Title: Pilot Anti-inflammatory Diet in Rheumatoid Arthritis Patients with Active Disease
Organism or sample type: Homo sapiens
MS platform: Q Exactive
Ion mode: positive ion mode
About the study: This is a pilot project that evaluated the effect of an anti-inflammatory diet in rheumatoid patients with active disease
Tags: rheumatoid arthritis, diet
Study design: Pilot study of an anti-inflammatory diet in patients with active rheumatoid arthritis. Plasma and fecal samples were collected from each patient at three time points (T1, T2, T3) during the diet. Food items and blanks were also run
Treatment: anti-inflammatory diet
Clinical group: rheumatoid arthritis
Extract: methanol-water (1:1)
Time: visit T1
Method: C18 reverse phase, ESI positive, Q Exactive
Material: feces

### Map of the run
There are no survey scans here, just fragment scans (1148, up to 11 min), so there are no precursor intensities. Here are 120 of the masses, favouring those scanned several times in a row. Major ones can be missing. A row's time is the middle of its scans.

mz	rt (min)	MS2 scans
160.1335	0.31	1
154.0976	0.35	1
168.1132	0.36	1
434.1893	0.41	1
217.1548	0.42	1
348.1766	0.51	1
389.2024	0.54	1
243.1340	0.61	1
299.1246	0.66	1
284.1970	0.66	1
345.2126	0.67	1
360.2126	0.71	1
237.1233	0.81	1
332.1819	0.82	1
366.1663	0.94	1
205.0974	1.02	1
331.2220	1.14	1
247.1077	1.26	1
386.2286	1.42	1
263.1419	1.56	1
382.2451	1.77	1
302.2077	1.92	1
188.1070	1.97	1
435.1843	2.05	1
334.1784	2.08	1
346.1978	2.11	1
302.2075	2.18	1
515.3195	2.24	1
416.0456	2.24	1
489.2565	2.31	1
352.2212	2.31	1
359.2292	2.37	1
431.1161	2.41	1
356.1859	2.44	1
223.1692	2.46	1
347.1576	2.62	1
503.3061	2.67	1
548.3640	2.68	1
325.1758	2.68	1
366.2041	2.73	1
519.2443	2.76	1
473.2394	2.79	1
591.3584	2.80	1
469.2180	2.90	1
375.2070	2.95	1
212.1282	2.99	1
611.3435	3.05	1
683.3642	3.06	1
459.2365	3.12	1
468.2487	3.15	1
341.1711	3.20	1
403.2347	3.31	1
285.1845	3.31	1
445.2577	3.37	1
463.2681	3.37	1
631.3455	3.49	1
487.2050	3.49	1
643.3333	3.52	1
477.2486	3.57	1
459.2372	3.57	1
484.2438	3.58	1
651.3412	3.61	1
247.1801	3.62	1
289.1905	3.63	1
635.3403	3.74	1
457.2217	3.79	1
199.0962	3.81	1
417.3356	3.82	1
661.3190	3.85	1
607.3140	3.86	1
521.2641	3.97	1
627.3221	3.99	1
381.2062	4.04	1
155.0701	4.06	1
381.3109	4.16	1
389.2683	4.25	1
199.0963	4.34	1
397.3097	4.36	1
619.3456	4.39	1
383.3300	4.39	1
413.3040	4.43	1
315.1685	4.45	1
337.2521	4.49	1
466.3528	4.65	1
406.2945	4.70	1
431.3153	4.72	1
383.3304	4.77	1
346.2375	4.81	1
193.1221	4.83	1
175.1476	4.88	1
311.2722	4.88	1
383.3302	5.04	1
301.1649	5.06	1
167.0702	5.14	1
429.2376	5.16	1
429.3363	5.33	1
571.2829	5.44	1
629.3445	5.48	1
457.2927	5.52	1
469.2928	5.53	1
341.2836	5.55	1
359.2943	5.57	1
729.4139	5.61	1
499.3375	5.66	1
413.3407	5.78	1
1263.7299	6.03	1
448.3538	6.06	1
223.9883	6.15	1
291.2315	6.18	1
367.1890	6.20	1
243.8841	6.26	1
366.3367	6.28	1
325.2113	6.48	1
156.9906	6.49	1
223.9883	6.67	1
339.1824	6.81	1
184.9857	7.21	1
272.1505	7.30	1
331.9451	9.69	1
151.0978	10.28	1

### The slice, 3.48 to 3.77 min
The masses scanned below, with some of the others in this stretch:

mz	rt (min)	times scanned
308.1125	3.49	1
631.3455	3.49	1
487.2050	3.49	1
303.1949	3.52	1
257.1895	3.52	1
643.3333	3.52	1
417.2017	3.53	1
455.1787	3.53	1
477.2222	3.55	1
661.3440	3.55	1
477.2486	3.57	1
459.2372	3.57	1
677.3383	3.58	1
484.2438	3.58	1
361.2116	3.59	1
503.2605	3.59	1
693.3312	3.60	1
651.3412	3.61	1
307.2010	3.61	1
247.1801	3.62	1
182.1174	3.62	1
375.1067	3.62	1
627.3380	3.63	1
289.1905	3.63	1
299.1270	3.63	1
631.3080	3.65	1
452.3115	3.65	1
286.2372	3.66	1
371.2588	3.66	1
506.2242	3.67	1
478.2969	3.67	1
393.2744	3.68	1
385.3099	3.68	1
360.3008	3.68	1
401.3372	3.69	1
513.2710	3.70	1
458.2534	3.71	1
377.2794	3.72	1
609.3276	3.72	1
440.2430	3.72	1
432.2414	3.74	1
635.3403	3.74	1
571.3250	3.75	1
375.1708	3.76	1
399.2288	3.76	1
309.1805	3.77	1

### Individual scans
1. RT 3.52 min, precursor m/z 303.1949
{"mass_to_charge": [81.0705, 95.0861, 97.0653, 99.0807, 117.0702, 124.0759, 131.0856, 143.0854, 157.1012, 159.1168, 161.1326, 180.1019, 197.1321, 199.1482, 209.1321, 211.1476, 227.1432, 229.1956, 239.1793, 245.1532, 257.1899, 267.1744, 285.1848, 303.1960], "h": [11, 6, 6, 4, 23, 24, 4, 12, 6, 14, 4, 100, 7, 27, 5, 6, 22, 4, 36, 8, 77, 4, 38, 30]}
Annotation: Ion formula C19H27O3+; adduct and structure open. Estimated probability 1.00.
Peaks: m/z 81.0705 C6H9+; m/z 95.0861 C7H11+; m/z 97.0653 C6H9O+; m/z 99.0807 C6H11O+; m/z 117.0702 C9H9+; m/z 131.0856 C10H11+; m/z 143.0854 C11H11+; m/z 157.1012 C12H13+; m/z 159.1168 C12H15+; m/z 161.1326 C12H17+; m/z 197.1321 C15H17+; m/z 199.1482 C15H19+; m/z 209.1321 C16H17+; m/z 211.1476 C16H19+; m/z 227.1432 C16H19O+; m/z 229.1956 C17H25+; m/z 239.1793 C18H23+; m/z 245.1532 C16H21O2+; m/z 257.1899 C18H25O+; m/z 267.1744 C19H23O+; m/z 285.1848 C19H25O2+; m/z 303.1960 precursor

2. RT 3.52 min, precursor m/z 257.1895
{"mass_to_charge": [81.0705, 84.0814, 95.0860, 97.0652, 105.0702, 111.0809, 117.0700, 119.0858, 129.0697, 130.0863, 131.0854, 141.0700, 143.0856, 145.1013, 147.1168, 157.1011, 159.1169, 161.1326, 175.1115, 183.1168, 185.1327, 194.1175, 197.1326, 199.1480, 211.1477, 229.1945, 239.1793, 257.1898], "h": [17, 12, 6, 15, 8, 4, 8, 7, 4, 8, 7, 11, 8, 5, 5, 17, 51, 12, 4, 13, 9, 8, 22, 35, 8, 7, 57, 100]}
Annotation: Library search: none. Formula: undetermined. Precursor loses H2O to 239.1793, CO to 229.1945, C2H6O to 211.1477. Fragments with one fitting formula: 161.1326 C12H17+, 159.1169 C12H15+, 157.1011 C12H13+, 147.1168 C11H15+, 145.1013 C11H13+, 143.0856 C11H11+, 141.0700 C11H9+, 131.0854 C10H11+, 129.0697 C10H9+, 119.0858 C9H11+, 117.0700 C9H9+, 111.0809 C7H11O+, 105.0702 C8H9+, 97.0652 C6H9O+, 95.0860 C7H11+, 81.0705 C6H9+.

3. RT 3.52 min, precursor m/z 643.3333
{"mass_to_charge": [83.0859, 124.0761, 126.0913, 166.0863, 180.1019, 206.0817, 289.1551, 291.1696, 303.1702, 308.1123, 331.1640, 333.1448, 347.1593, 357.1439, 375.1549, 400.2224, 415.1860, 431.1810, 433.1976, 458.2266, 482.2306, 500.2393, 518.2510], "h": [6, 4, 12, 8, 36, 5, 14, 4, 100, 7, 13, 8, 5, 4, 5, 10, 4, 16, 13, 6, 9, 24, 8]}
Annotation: Likely formula C33H46N4O9 ([M+H]+, ion C33H47N4O9+). Estimated probability 0.80.
Peaks: m/z 83.0859 C6H11+; m/z 124.0761 C7H10NO+; m/z 126.0913 C7H12NO+; m/z 166.0863 C9H12NO2+; m/z 180.1019 C10H14NO2+; m/z 206.0817 C11H12NO3+; m/z 289.1551 C16H21N2O3+; m/z 291.1696 C16H23N2O3+; m/z 303.1702 C17H23N2O3+; m/z 331.1640 C15H25NO7+•; m/z 333.1448 C17H21N2O5+; m/z 347.1593 C18H23N2O5+; m/z 357.1439 C19H21N2O5+; m/z 375.1549 C19H23N2O6+; m/z 400.2224 C22H30N3O4+; m/z 415.1860 C22H27N2O6+; m/z 431.1810 C22H27N2O7+; m/z 433.1976 C22H29N2O7+; m/z 482.2306 C26H32N3O6+; m/z 500.2393 C26H34N3O7+; m/z 518.2510 C26H36N3O8+

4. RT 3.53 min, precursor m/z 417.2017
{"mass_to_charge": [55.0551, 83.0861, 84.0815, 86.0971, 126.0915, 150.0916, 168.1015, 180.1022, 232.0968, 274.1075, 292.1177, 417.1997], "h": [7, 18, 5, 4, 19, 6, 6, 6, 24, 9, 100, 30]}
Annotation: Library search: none. Formula candidates: C22H29N2O6+ 0.66. The first would be C22H28N2O6 as [M+H]+. If C22H29N2O6+: fragment formulas: 292.1177 C15H18NO5+, 274.1075 C15H16NO4+, 232.0968 C13H14NO3+, 180.1022 C10H14NO2+, 168.1015 C9H14NO2+, 150.0916 C9H12NO+, 126.0915 C7H12NO+, 86.0971 C5H12N+, 84.0815 C5H10N+, 83.0861 C6H11+, 55.0551 C4H7+.

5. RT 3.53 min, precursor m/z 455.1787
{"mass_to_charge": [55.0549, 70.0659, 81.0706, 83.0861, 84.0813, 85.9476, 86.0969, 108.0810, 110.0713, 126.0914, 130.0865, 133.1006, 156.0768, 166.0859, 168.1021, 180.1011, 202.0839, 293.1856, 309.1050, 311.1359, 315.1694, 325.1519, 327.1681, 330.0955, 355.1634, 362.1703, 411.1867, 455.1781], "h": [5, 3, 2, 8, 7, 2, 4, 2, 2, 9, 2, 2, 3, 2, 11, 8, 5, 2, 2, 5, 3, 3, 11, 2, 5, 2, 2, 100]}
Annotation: Likely formula C22H28N2O7 ([M+Na]+, ion C22H28N2NaO7+). This scan alone may not settle the call. Estimated probability 0.74.
Peaks: m/z 55.0549 C4H7+; m/z 70.0659 C4H8N+; m/z 81.0706 C6H9+; m/z 83.0861 C6H11+; m/z 84.0813 C5H10N+; m/z 86.0969 C5H12N+; m/z 108.0810 C7H10N+; m/z 126.0914 C7H12NO+; m/z 130.0865 C6H12NO2+; m/z 133.1006 C10H13+; m/z 166.0859 C9H12NO2+; m/z 168.1021 C9H14NO2+; m/z 202.0839 C10H13NNaO2+; m/z 293.1856 C16H25N2O3+; m/z 309.1050 C12H18N2NaO6+; m/z 311.1359 C16H20N2NaO3+; m/z 315.1694 C16H24N2NaO3+; m/z 325.1519 C17H22N2NaO3+; m/z 327.1681 C17H24N2NaO3+; m/z 330.0955 C15H17NNaO6+; m/z 355.1634 C18H24N2NaO4+; m/z 455.1781 precursor

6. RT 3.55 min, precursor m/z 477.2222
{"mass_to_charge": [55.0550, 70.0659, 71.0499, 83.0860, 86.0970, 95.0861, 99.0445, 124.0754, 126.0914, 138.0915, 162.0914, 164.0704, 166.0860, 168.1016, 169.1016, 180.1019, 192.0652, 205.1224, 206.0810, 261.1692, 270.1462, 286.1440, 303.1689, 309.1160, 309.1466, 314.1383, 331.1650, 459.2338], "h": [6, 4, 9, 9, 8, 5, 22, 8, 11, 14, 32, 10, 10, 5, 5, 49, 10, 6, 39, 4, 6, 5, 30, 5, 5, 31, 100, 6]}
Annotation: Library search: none. Formula candidates: C24H33N2O8+ 0.34. Precursor loses C6H10O4 to 331.1650. Fragments with one fitting formula: 138.0915 C8H12NO+, 126.0914 C7H12NO+, 99.0445 C5H7O2+, 86.0970 C5H12N+, 83.0860 C6H11+, 71.0499 C4H7O+, 55.0550 C4H7+.

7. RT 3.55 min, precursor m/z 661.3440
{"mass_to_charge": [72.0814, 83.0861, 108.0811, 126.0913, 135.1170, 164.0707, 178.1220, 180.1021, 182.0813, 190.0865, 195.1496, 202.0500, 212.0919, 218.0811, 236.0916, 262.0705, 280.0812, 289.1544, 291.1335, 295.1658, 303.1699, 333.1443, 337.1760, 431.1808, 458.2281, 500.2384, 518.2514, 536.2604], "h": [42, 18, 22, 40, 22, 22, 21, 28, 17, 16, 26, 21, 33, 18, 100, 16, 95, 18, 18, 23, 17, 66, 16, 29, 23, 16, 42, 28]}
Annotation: Ion formula probably C33H49N4O10+. This ion alone may not settle the call. Estimated probability 0.76.
Peaks: m/z 72.0814 C4H10N+; m/z 83.0861 C6H11+; m/z 108.0811 C7H10N+; m/z 126.0913 C7H12NO+; m/z 135.1170 C10H15+; m/z 164.0707 C9H10NO2+; m/z 180.1021 C10H14NO2+; m/z 182.0813 C9H12NO3+; m/z 190.0865 C11H12NO2+; m/z 195.1496 C11H19N2O+; m/z 202.0500 C11H8NO3+; m/z 212.0919 C10H14NO4+; m/z 218.0811 C12H12NO3+; m/z 236.0916 C12H14NO4+; m/z 280.0812 C13H14NO6+; m/z 289.1544 C16H21N2O3+; m/z 291.1335 C15H19N2O4+; m/z 295.1658 C15H23N2O4+; m/z 303.1699 C17H23N2O3+; m/z 333.1443 C17H21N2O5+; m/z 337.1760 C17H25N2O5+; m/z 431.1808 C22H27N2O7+; m/z 458.2281 C24H32N3O6+; m/z 500.2384 C26H34N3O7+; m/z 518.2514 C26H36N3O8+; m/z 536.2604 C26H38N3O9+

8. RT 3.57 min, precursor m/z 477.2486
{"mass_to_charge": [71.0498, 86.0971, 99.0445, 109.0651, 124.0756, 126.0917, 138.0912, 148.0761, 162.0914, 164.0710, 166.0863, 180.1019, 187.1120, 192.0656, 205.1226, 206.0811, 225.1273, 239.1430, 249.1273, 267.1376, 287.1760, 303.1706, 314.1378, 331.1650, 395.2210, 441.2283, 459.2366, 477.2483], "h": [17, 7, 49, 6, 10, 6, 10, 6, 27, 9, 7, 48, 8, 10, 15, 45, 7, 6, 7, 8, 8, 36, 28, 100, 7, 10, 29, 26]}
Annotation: Ion formula probably C27H33N4O4+. Estimated probability 0.53.
Peaks: m/z 71.0498 C4H7O+; m/z 86.0971 C5H12N+; m/z 99.0445 C5H7O2+; m/z 109.0651 C7H9O+; m/z 124.0756 C7H10NO+; m/z 126.0917 C7H12NO+; m/z 138.0912 C8H12NO+; m/z 148.0761 C9H10NO+; m/z 162.0914 C10H12NO+; m/z 164.0710 C9H10NO2+; m/z 166.0863 C9H12NO2+; m/z 180.1019 C10H14NO2+; m/z 187.1120 C13H15O+; m/z 192.0656 C10H10NO3+; m/z 205.1226 C13H17O2+; m/z 206.0811 C11H12NO3+; m/z 225.1273 C16H17O+; m/z 239.1430 C17H19O+; m/z 249.1273 C18H17O+; m/z 267.1376 C18H19O2+; m/z 287.1760 C17H23N2O2+; m/z 303.1706 C17H23N2O3+; m/z 314.1378 C16H18N4O3+•; m/z 331.1650 C18H23N2O4+; m/z 441.2283 C27H29N4O2+; m/z 477.2483 precursor

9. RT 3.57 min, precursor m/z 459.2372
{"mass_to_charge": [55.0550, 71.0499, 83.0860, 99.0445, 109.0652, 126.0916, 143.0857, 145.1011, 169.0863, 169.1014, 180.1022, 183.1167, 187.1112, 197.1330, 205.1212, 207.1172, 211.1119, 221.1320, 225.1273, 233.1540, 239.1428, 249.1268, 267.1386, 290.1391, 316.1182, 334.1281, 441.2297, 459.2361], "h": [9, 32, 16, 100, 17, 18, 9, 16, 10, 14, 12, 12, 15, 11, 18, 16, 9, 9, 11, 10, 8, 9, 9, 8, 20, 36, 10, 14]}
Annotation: Ion formula probably C26H35O7+. This ion alone may not settle the call. Estimated probability 0.51.
Peaks: m/z 55.0550 C4H7+; m/z 71.0499 C4H7O+; m/z 83.0860 C6H11+; m/z 99.0445 C5H7O2+; m/z 109.0652 C7H9O+; m/z 143.0857 C11H11+; m/z 145.1011 C11H13+; m/z 169.0863 C9H13O3+; m/z 169.1014 C13H13+; m/z 183.1167 C14H15+; m/z 187.1112 C13H15O+; m/z 197.1330 C15H17+; m/z 207.1172 C16H15+; m/z 211.1119 C15H15O+; m/z 221.1320 C17H17+; m/z 225.1273 C16H17O+; m/z 233.1540 C15H21O2+; m/z 239.1428 C17H19O+; m/z 249.1268 C18H17O+; m/z 267.1386 C18H19O2+; m/z 441.2297 C26H33O6+; m/z 459.2361 precursor

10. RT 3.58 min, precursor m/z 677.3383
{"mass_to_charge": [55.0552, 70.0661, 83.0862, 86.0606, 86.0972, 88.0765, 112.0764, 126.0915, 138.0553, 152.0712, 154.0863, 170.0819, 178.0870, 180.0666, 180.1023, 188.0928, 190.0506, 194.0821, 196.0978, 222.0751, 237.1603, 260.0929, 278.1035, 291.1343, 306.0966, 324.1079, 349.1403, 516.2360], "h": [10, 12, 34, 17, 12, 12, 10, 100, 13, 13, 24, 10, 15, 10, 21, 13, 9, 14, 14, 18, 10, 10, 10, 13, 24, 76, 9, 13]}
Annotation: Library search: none. Formula: undetermined. Fragments with one fitting formula: 170.0819 C8H12NO3+, 154.0863 C8H12NO2+, 152.0712 C8H10NO2+, 138.0553 C7H8NO2+, 126.0915 C7H12NO+, 112.0764 C6H10NO+, 88.0765 C4H10NO+, 86.0972 C5H12N+, 86.0606 C4H8NO+, 83.0862 C6H11+.

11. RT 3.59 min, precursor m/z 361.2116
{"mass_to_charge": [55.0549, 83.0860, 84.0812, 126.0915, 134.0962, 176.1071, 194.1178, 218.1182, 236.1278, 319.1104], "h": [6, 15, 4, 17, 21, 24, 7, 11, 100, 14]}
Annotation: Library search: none. Formula candidates: C20H29N2O4+ 0.85. The first would be C20H28N2O4 as [M+H]+. If C20H29N2O4+: peaks explained: 236.1278 C13H18NO3+, 218.1182 C13H16NO2+, 194.1178 C11H16NO2+, 176.1071 C11H14NO+, 134.0962 C9H12N+, 126.0915 C7H12NO+, 84.0812 C5H10N+, 83.0860 C6H11+, 55.0549 C4H7+.

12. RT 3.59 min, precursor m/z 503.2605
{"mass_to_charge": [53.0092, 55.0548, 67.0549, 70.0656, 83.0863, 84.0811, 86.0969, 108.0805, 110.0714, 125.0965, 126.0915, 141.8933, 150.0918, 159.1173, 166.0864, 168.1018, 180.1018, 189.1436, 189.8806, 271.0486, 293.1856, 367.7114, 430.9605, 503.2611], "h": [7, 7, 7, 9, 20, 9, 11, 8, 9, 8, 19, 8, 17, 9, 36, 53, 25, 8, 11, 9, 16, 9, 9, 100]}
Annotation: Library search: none. Formula: undetermined. Fragments with one fitting formula: 159.1173 C12H15+, 150.0918 C9H12NO+, 126.0915 C7H12NO+, 125.0965 C8H13O+, 110.0714 C5H8N3+, 108.0805 C7H10N+, 86.0969 C5H12N+, 84.0811 C5H10N+, 83.0863 C6H11+, 70.0656 C4H8N+, 67.0549 C5H7+, 55.0548 C4H7+. Often a marker: 110.0714 (histidine immonium), 86.0969 (leucine or isoleucine immonium), 84.0811 (lysine or pipecolate immonium); isomers are possible.

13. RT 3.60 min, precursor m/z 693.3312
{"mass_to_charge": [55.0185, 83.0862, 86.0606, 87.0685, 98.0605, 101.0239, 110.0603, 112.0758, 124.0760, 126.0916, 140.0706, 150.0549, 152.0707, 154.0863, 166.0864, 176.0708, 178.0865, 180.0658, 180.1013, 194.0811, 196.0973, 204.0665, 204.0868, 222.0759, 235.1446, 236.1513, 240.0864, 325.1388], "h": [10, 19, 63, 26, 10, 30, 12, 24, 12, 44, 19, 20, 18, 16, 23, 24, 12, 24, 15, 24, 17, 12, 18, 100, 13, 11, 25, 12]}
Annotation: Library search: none. Formula: undetermined. Fragments with one fitting formula: 154.0863 C8H12NO2+, 152.0707 C8H10NO2+, 140.0706 C7H10NO2+, 126.0916 C7H12NO+, 124.0760 C7H10NO+, 112.0758 C6H10NO+, 110.0603 C6H8NO+, 101.0239 C4H5O3+, 98.0605 C5H8NO+, 86.0606 C4H8NO+, 83.0862 C6H11+, 55.0185 C3H3O+.

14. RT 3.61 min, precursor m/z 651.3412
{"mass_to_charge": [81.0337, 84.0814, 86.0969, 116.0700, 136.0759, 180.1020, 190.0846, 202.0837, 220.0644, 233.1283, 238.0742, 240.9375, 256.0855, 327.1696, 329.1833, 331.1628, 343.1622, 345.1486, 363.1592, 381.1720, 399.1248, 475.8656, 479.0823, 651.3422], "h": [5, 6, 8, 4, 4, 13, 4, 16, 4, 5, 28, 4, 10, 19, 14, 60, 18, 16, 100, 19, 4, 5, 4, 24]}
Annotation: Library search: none. Formula: undetermined. Fragments with one fitting formula: 86.0969 C5H12N+, 84.0814 C5H10N+, 81.0337 C5H5O+.

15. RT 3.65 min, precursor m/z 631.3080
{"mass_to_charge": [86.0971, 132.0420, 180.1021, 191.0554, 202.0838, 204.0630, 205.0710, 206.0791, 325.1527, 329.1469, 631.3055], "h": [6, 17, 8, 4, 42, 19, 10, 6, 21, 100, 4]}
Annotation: Ion formula probably C33H44N4NaO7+. Estimated probability 0.51.
Peaks: m/z 86.0971 C5H12N+; m/z 132.0420 C6H7NNaO+; m/z 180.1021 C10H14NO2+; m/z 191.0554 C7H11O6+; m/z 202.0838 C10H13NNaO2+; m/z 204.0630 C9H11NNaO3+; m/z 205.0710 C8H13O6+; m/z 206.0791 C9H13NNaO3+; m/z 631.3055 precursor
Possible structures for C33H44N4O7 [M+Na]+ (probability): 25% CCC1=C(C)C(Cc2[nH]c(Cc3[nH]c(CC4NC(=O)C(C)=C4CCO)c(C)c3CCC(=O)O)c(CCC(=O)O)c2C)NC1=O; 75% something else

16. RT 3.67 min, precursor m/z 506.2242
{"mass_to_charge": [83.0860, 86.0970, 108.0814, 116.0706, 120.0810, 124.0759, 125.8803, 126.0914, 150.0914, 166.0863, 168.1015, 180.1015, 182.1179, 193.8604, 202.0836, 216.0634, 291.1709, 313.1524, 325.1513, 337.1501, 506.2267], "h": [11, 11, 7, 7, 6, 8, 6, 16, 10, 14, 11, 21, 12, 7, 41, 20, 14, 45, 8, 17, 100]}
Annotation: Likely formula C26H33N3O6 ([M+Na]+, ion C26H33N3NaO6+). This scan alone may not settle the call. Estimated probability 0.75.
Peaks: m/z 83.0860 C6H11+; m/z 86.0970 C5H12N+; m/z 108.0814 C7H10N+; m/z 116.0706 C5H10NO2+; m/z 120.0810 C8H10N+; m/z 124.0759 C7H10NO+; m/z 126.0914 C7H12NO+; m/z 150.0914 C9H12NO+; m/z 166.0863 C9H12NO2+; m/z 168.1015 C9H14NO2+; m/z 180.1015 C10H14NO2+; m/z 182.1179 C10H16NO2+; m/z 202.0836 C10H13NNaO2+; m/z 216.0634 C10H11NNaO3+; m/z 291.1709 C16H23N2O3+; m/z 313.1524 C16H22N2NaO3+; m/z 337.1501 C15H24NNaO6+•; m/z 506.2267 precursor

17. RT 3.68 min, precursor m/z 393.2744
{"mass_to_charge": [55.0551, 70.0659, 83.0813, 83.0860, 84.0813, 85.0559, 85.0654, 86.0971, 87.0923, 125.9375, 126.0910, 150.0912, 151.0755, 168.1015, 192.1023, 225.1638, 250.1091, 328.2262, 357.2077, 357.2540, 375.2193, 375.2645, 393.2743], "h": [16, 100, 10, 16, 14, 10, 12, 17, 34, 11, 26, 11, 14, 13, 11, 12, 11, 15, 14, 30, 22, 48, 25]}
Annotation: Ion formula probably C22H37N2O4+. Estimated probability 0.88.
Peaks: m/z 55.0551 C4H7+; m/z 70.0659 C4H8N+; m/z 83.0860 C6H11+; m/z 84.0813 C5H10N+; m/z 85.0654 C5H9O+; m/z 86.0971 C5H12N+; m/z 87.0923 C4H11N2+; m/z 126.0910 C7H12NO+; m/z 150.0912 C9H12NO+; m/z 151.0755 C9H11O2+; m/z 168.1015 C9H14NO2+; m/z 192.1023 C11H14NO2+; m/z 357.2540 C22H33N2O2+; m/z 375.2645 C22H35N2O3+; m/z 393.2743 precursor

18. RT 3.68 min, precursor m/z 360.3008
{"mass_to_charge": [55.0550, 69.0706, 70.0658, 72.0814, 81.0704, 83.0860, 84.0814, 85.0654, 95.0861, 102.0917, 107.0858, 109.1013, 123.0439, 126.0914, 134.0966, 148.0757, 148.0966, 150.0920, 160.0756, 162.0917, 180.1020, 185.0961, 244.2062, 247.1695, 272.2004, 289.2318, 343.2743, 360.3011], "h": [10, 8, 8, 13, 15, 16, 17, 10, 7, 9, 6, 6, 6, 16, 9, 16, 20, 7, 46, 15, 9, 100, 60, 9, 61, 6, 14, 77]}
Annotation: Ion formula probably C22H38N3O+. Estimated probability 0.52.
Peaks: m/z 55.0550 C4H7+; m/z 69.0706 C5H9+; m/z 70.0658 C4H8N+; m/z 72.0814 C4H10N+; m/z 81.0704 C6H9+; m/z 83.0860 C6H11+; m/z 84.0814 C5H10N+; m/z 85.0654 C5H9O+; m/z 95.0861 C7H11+; m/z 102.0917 C5H12NO+; m/z 107.0858 C8H11+; m/z 109.1013 C8H13+; m/z 126.0914 C7H12NO+; m/z 134.0966 C9H12N+; m/z 148.0757 C9H10NO+; m/z 150.0920 C9H12NO+; m/z 160.0756 C10H10NO+; m/z 162.0917 C10H12NO+; m/z 185.0961 C13H13O+; m/z 244.2062 C17H26N+; m/z 272.2004 C18H26NO+; m/z 343.2743 C22H35N2O+; m/z 360.3011 precursor

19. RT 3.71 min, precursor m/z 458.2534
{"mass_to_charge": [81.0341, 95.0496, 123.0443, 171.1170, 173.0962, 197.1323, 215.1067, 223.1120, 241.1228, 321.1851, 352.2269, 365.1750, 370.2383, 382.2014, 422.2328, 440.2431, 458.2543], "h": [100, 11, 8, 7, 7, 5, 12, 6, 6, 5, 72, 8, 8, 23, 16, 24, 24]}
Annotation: Ion formula C26H36NO6+; adduct and structure open. Estimated probability 0.97.
Peaks: m/z 81.0341 C5H5O+; m/z 95.0496 C6H7O+; m/z 123.0443 C7H7O2+; m/z 171.1170 C13H15+; m/z 173.0962 C12H13O+; m/z 197.1323 C15H17+; m/z 215.1067 C14H15O2+; m/z 223.1120 C16H15O+; m/z 241.1228 C16H17O2+; m/z 321.1851 C22H25O2+; m/z 352.2269 C23H30NO2+; m/z 365.1750 C23H25O4+; m/z 370.2383 C23H32NO3+; m/z 382.2014 C23H28NO4+; m/z 422.2328 C26H32NO4+; m/z 440.2431 C26H34NO5+; m/z 458.2543 precursor

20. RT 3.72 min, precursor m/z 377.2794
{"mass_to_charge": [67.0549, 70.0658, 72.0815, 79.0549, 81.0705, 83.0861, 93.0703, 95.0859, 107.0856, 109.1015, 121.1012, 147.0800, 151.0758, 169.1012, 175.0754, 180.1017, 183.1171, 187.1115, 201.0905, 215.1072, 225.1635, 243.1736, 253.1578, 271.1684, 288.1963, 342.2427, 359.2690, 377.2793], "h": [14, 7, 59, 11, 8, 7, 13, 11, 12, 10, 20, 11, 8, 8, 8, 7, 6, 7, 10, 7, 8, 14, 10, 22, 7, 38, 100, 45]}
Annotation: Likely formula C22H36N2O3 ([M+H]+, ion C22H37N2O3+). Estimated probability 0.94.
Peaks: m/z 67.0549 C5H7+; m/z 70.0658 C4H8N+; m/z 72.0815 C4H10N+; m/z 79.0549 C6H7+; m/z 81.0705 C6H9+; m/z 83.0861 C6H11+; m/z 93.0703 C7H9+; m/z 95.0859 C7H11+; m/z 107.0856 C8H11+; m/z 109.1015 C8H13+; m/z 121.1012 C9H13+; m/z 147.0800 C10H11O+; m/z 151.0758 C9H11O2+; m/z 169.1012 C13H13+; m/z 175.0754 C11H11O2+; m/z 180.1017 C10H14NO2+; m/z 183.1171 C14H15+; m/z 187.1115 C13H15O+; m/z 201.0905 C13H13O2+; m/z 288.1963 C18H26NO2+; m/z 342.2427 C22H32NO2+; m/z 359.2690 C22H35N2O2+; m/z 377.2793 precursor

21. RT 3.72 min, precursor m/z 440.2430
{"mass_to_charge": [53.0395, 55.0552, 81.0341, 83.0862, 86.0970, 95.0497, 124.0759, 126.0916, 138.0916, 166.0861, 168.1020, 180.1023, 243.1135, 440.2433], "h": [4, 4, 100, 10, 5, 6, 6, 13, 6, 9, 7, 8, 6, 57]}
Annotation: Ion formula probably C26H34NO5+. Estimated probability 0.82.
Peaks: m/z 53.0395 C4H5+; m/z 55.0552 C4H7+; m/z 81.0341 C5H5O+; m/z 83.0862 C6H11+; m/z 86.0970 C5H12N+; m/z 95.0497 C6H7O+; m/z 124.0759 C7H10NO+; m/z 126.0916 C7H12NO+; m/z 138.0916 C8H12NO+; m/z 166.0861 C9H12NO2+; m/z 168.1020 C9H14NO2+; m/z 180.1023 C10H14NO2+; m/z 440.2433 precursor
Possible structures for C26H33NO5 [M+H]+ (probability): 37% COc1ccc(N(Cc2ccco2)C(=O)C=CC(=O)OC2CC(C)CCC2C(C)C)cc1; 3% CC12C=CC(=O)C=C1CCC1C2C(O)CC2(C)C(C=O)C(CN(O)Cc3ccco3)CC12; 60% something else

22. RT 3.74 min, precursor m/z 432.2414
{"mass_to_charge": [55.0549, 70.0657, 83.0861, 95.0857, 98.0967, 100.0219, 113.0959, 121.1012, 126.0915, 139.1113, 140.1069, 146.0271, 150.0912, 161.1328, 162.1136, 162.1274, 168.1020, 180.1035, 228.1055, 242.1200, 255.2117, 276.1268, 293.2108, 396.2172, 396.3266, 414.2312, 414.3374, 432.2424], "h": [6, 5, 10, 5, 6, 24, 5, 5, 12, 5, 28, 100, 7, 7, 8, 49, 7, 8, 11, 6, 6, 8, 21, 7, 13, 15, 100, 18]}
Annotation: Likely formula C21H37NO6S ([M+H]+, ion C21H38NO6S+). This scan alone may not settle the call. Estimated probability 0.82.
Peaks: m/z 55.0549 C4H7+; m/z 70.0657 C4H8N+; m/z 83.0861 C6H11+; m/z 95.0857 C7H11+; m/z 98.0967 C6H12N+; m/z 100.0219 C4H6NS+; m/z 113.0959 C7H13O+; m/z 121.1012 C9H13+; m/z 126.0915 C7H12NO+; m/z 139.1113 C9H15O+; m/z 140.1069 C8H14NO+; m/z 146.0271 C5H8NO2S+; m/z 150.0912 C9H12NO+; m/z 161.1328 C12H17+; m/z 162.1136 C7H16NO3+; m/z 162.1274 C11H16N+; m/z 168.1020 C9H14NO2+; m/z 228.1055 C11H18NO2S+; m/z 255.2117 C19H27+; m/z 276.1268 C12H22NO4S+; m/z 293.2108 C18H29O3+; m/z 414.2312 C21H36NO5S+; m/z 432.2424 precursor
Possible structures for C21H37NO6S [M+H]+ (probability): 10% CCCCCC(O)C(C=CC(=O)CCCCCCCC(=O)O)SCC(N)C(=O)O (in silico); 6% CCCCCC1OC1C(CC(=O)CCCCCCCC(=O)O)SCC(N)C(=O)O (in silico); 84% something else

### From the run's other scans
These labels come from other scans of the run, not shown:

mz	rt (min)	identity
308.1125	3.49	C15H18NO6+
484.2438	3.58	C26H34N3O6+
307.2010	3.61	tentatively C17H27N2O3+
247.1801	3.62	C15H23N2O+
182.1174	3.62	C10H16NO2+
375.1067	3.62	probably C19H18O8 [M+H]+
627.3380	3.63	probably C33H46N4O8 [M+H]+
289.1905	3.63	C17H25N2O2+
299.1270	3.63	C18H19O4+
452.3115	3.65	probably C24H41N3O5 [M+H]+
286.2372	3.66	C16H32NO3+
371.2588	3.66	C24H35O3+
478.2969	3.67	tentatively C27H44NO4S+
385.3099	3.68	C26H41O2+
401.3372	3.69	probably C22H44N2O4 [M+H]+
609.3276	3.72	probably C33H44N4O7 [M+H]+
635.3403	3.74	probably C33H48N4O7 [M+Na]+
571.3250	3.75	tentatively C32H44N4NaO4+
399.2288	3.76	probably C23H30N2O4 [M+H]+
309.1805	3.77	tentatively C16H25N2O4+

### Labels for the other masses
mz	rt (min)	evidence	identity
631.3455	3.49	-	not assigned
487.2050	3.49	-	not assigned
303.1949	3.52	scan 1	C19H27O3+
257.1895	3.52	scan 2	not assigned
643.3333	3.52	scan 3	probably C33H46N4O9 [M+H]+
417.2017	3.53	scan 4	not assigned
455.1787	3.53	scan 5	probably C22H28N2O7 [M+Na]+
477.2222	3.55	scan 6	not assigned
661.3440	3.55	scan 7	tentatively C33H49N4O10+
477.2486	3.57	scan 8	tentatively C27H33N4O4+
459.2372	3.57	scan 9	tentatively C26H35O7+
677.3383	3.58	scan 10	not assigned
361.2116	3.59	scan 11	not assigned
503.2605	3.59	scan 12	not assigned
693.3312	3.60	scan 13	not assigned
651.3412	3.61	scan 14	not assigned
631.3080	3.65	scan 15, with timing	probably [M+Na]+ of the molecule that gives 609.3276 (C33H44N4O7)
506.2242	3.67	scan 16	probably C26H33N3O6 [M+Na]+
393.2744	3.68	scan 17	tentatively C22H37N2O4+
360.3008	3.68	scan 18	tentatively C22H38N3O+
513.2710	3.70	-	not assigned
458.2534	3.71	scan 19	C26H36NO6+
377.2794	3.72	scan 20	probably C22H36N2O3 [M+H]+
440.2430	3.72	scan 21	tentatively C26H34NO5+
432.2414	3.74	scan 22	probably C21H37NO6S [M+H]+
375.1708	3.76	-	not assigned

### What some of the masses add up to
- At 3.72 min, 2 masses probably come from one molecule, C33H44N4O7: 609.3276 [M+H]+ and 631.3080 [M+Na]+.